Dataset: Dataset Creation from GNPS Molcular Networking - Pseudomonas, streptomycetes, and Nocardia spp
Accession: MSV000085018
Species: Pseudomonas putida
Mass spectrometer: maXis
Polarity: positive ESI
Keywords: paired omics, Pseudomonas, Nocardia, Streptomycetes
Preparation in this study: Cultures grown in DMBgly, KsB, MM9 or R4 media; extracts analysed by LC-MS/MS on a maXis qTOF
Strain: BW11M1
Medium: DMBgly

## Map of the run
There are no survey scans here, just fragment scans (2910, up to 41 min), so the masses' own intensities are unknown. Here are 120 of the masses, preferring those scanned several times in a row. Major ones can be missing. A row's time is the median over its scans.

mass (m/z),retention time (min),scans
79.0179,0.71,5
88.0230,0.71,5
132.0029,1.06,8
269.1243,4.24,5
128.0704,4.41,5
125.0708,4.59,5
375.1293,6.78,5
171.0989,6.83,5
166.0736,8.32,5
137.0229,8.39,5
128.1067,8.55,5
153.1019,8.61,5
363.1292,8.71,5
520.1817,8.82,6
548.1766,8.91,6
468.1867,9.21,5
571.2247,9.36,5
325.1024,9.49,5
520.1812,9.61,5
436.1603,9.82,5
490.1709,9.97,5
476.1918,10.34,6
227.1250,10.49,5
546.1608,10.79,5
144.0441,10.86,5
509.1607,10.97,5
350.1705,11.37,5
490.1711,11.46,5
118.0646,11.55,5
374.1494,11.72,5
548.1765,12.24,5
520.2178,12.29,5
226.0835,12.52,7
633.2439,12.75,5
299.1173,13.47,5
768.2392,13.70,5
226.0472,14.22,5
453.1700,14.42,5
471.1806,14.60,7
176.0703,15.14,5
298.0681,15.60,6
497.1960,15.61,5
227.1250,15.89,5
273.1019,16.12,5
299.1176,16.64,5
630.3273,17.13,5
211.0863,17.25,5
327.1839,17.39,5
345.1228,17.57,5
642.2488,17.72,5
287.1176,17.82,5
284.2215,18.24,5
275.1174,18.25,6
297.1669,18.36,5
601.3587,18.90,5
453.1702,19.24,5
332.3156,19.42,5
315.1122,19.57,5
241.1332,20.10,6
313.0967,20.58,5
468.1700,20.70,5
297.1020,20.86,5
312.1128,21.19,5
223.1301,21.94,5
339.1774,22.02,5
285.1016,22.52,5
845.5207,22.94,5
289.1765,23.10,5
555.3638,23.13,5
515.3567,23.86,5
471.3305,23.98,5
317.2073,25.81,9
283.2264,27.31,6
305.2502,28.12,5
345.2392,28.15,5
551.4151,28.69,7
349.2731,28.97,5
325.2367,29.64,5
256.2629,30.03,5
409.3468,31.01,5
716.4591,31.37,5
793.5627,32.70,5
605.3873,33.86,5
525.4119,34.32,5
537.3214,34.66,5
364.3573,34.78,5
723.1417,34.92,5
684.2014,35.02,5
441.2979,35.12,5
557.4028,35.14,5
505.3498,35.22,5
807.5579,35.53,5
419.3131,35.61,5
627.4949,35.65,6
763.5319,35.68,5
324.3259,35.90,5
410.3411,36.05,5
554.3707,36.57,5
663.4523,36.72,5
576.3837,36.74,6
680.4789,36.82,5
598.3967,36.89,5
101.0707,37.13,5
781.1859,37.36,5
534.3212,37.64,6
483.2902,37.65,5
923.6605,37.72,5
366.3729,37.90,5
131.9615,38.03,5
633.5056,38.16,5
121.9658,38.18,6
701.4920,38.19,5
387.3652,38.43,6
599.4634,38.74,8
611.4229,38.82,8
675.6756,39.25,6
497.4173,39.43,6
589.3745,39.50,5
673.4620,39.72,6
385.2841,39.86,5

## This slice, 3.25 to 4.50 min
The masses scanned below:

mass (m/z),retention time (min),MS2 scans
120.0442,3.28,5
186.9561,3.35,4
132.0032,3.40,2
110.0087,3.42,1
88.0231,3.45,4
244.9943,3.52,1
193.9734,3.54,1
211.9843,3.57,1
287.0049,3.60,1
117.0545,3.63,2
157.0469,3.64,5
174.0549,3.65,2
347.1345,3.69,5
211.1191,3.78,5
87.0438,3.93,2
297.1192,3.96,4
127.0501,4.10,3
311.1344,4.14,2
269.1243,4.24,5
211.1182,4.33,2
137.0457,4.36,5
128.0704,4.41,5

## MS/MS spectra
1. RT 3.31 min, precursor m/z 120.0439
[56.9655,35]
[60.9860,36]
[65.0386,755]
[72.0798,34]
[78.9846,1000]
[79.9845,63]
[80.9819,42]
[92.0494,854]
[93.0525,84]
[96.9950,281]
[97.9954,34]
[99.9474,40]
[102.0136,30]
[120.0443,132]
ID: The ion is C7H6NO+. Confidence 1.00.
Peak formulas, by exact mass: 120.0443 = precursor; 92.0494 = C6H6N+; 65.0386 = C5H5+

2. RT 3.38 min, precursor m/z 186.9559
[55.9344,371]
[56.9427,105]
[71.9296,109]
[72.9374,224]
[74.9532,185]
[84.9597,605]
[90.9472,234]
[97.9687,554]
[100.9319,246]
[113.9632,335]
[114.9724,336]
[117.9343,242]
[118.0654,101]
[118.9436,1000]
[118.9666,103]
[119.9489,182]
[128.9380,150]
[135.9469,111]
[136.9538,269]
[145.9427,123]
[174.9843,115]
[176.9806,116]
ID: Reads as inorganic or metal-containing ion. Confidence 0.80.

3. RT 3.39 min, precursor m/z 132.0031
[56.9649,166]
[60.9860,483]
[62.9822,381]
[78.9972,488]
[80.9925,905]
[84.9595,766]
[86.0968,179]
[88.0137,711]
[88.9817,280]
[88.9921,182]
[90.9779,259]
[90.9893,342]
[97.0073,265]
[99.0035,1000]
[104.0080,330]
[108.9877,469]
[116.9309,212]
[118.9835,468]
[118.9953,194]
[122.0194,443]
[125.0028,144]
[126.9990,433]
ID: Reads as metal adduct ion. Confidence 0.74.

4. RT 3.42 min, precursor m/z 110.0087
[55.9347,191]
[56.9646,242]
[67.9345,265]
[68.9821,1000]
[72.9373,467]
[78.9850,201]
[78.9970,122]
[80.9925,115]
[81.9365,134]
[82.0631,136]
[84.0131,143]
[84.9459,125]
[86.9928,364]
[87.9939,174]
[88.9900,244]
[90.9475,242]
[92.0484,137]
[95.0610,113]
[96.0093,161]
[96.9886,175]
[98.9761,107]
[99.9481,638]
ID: No confident formula. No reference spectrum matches.

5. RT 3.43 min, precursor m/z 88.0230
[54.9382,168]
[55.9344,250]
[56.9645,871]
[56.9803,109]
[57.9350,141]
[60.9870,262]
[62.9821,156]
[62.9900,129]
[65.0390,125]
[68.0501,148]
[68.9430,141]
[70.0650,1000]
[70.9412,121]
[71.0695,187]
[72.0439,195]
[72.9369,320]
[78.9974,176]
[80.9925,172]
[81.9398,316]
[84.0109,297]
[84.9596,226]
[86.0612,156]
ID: Mass differences fit CH5N to 56.9803. No confident formula. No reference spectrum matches.

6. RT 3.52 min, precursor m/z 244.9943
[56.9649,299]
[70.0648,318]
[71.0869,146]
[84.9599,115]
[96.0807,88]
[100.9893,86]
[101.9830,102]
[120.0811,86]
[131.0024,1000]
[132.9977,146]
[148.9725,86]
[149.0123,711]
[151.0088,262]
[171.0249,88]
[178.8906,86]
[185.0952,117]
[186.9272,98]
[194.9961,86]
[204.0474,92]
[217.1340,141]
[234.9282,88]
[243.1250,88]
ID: No confident formula. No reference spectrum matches.

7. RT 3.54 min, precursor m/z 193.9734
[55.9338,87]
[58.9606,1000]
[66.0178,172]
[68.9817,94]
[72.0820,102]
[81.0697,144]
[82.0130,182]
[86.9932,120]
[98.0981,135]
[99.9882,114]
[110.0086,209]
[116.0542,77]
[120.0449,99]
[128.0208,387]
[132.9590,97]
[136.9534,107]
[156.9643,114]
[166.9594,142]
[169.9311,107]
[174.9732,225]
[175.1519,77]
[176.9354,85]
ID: No confident formula. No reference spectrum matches.

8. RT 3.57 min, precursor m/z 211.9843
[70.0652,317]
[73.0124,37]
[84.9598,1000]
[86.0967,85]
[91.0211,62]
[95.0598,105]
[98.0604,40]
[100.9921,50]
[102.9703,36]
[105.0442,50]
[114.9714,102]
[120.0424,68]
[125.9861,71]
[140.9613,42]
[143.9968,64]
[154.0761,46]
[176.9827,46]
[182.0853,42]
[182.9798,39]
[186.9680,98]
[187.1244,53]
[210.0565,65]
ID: No confident formula. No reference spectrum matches.

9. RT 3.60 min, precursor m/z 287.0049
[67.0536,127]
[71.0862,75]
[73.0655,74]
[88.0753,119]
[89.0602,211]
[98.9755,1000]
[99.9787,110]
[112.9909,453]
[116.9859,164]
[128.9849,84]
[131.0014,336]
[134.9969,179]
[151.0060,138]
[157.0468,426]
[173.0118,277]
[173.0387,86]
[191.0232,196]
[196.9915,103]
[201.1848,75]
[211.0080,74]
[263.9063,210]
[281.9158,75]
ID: Low-mass fragments fit 73.0655 C4H9O+, 71.0862 C5H11+. No confident formula. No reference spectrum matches.

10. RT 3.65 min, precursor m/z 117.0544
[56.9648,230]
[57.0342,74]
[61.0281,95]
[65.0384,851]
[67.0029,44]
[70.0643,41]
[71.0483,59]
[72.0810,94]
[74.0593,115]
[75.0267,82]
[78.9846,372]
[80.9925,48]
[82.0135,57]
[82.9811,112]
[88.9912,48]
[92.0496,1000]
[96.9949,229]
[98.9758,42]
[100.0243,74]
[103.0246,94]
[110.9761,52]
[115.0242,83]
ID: Tentative composition C5H9O3+. This scan alone may not settle the call. Some main peaks are unassigned, so the spectrum may be mixed.

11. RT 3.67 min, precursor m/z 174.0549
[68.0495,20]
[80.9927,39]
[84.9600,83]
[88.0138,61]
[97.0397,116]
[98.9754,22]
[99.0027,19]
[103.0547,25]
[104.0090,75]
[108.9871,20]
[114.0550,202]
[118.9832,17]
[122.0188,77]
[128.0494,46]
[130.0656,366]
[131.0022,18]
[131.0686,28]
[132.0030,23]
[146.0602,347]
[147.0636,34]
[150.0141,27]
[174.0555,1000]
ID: Likely formula C10H7NO2 ([M+H]+, ion C10H8NO2+). Confidence 0.96.
Peak formulas, by exact mass: 174.0555 = precursor; 146.0602 = C9H8NO+; 130.0656 = C9H8N+; 128.0494 = C9H6N+; 103.0547 = C8H7+

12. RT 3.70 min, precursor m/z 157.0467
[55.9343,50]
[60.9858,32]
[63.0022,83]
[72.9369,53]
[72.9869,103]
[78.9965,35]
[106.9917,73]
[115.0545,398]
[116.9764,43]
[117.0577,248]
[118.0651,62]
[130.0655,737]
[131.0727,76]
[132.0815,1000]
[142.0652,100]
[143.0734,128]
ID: No confident formula. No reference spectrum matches.

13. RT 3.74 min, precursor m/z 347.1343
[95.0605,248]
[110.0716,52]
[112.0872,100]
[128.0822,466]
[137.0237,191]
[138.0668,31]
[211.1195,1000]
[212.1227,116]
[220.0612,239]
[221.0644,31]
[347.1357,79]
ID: Likely formula C16H18N4O5 ([M+H]+, ion C16H19N4O5+). Confidence 0.91. Likely class: Carboxylic acids and derivatives.
Peak formulas, by exact mass: 347.1357 = precursor; 220.0612 = C11H10NO4+; 211.1195 = C9H15N4O2+; 137.0237 = C7H5O3+; 128.0822 = C5H10N3O+; 112.0872 = C5H10N3+; 110.0716 = C5H8N3+; 95.0605 = C5H7N2+

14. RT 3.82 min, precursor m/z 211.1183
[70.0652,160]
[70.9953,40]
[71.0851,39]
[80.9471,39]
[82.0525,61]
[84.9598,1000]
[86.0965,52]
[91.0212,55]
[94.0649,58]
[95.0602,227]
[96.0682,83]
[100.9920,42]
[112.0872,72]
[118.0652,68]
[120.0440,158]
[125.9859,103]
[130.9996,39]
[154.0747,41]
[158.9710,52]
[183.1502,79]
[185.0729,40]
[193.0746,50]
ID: Low-mass fragments fit 112.0872 C5H10N3+, 95.0602 C5H7N2+, 94.0649 C6H8N+, 86.0965 C5H12N+, 70.0652 C4H8N+. Often a marker: 70.0652 (proline immonium); isomers are possible. No confident formula. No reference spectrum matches.

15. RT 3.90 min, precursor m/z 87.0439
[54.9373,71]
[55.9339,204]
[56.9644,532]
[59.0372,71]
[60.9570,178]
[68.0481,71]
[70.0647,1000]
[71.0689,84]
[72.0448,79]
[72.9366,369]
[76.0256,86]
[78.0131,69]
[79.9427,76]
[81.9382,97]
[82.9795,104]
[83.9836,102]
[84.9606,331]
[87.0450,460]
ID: No confident formula. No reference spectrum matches.

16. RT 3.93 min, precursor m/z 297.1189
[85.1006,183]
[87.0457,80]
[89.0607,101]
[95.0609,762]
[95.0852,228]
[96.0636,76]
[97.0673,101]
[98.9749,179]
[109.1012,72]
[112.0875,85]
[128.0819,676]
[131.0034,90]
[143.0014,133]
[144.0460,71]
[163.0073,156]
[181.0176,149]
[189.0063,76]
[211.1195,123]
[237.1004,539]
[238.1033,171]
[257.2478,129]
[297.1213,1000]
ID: Mass differences fit C3H2O3 to 211.1195. Low-mass fragments fit 128.0819 C5H10N3O+, 112.0875 C5H10N3+, 95.0852 C7H11+, 95.0609 C5H7N2+. Formula candidates: C12H17N4O5+ 0.35. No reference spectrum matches.

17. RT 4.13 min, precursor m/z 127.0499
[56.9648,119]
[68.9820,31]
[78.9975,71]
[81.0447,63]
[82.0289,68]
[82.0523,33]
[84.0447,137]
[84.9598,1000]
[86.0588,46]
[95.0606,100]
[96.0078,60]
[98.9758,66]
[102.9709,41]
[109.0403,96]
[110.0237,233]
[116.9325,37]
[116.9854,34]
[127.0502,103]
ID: Likely formula C5H6N2O2 ([M+H]+, ion C5H7N2O2+). Some main peaks are unassigned, so the spectrum may be mixed.

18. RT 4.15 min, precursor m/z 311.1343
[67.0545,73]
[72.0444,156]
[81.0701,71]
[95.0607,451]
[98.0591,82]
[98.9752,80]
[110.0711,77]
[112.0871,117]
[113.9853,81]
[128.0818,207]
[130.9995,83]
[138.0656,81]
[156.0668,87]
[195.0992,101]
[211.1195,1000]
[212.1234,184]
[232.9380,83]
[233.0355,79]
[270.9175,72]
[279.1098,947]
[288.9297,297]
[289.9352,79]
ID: Mass differences fit CH4O to 279.1098. Low-mass fragments fit 128.0818 C5H10N3O+, 112.0871 C5H10N3+, 110.0711 C5H8N3+, 95.0607 C5H7N2+, 81.0701 C6H9+, 72.0444 C3H6NO+, 67.0545 C5H7+. Formula candidates: C13H19N4O5+ 0.22. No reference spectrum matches.

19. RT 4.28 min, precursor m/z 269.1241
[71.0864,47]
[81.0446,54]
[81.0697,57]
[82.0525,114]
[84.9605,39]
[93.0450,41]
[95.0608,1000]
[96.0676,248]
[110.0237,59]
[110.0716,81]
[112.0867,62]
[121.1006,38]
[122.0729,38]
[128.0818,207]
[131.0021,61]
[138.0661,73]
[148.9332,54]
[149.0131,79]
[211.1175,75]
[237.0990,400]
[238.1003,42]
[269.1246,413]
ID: Tentative composition C11H17N4O4+. Confidence 0.51.
Peak formulas, by exact mass: 269.1246 = precursor; 237.0990 = C10H13N4O3+; 138.0661 = C6H8N3O+; 128.0818 = C5H10N3O+; 112.0867 = C5H10N3+; 110.0716 = C5H8N3+; 110.0237 = C5H4NO2+; 95.0608 = C5H7N2+; 93.0450 = C5H5N2+; 81.0697 = C6H9+; 81.0446 = C4H5N2+; 71.0864 = C5H11+

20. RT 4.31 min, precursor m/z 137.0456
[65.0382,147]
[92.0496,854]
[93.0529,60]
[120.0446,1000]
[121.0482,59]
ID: Likely formula C5H4N4O ([M+H]+, ion C5H5N4O+). Some main peaks are unassigned, so the spectrum may be mixed.

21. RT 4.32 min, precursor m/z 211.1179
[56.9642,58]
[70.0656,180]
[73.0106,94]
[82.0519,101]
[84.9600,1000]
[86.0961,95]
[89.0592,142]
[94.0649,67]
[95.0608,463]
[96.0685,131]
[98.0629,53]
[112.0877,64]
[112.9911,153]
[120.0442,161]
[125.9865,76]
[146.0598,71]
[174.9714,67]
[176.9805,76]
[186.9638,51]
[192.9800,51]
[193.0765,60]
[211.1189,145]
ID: Low-mass fragments fit 95.0608 C5H7N2+, 94.0649 C6H8N+, 86.0961 C5H12N+, 70.0656 C4H8N+. Often a marker: 70.0656 (proline immonium); isomers are possible. No confident formula. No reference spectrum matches.

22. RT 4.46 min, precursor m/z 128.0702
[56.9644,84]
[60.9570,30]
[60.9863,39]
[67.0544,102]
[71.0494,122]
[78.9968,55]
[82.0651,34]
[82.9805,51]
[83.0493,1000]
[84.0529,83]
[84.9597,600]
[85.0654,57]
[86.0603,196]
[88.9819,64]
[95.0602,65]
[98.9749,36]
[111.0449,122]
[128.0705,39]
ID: Likely formula C6H9NO2 ([M+H]+, ion C6H10NO2+). Confidence 0.80.
Peak formulas, by exact mass: 128.0705 = precursor; 111.0449 = C6H7O2+; 86.0603 = C4H8NO+; 85.0654 = C5H9O+; 83.0493 = C5H7O+; 71.0494 = C4H7O+; 67.0544 = C5H7+

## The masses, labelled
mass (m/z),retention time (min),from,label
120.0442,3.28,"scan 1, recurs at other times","C7H6NO+ (perhaps background, or a peak's tail)"
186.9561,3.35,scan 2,probably an inorganic or metal-containing ion
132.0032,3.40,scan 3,probably a metal adduct ion
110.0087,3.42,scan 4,unknown
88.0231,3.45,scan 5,unknown
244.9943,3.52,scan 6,unknown
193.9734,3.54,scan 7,unknown
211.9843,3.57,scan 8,unknown
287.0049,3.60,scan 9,unknown
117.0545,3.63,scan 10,tentatively C5H9O3+ (the spectrum may be mixed)
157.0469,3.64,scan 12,unknown
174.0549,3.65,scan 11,probably C10H7NO2 [M+H]+
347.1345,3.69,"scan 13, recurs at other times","probably C16H18N4O5 [M+H]+ (perhaps background, or a peak's tail)"
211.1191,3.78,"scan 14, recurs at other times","unknown (perhaps background, or a peak's tail)"
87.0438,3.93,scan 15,unknown
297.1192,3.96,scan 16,unknown
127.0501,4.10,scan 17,probably C5H6N2O2 [M+H]+ (the spectrum may be mixed)
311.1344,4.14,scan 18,unknown
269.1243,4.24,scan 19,tentatively C11H17N4O4+
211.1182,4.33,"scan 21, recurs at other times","unknown (perhaps background, or a peak's tail)"
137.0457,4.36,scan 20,probably C5H4N4O [M+H]+ (the spectrum may be mixed)
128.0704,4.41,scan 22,probably C6H9NO2 [M+H]+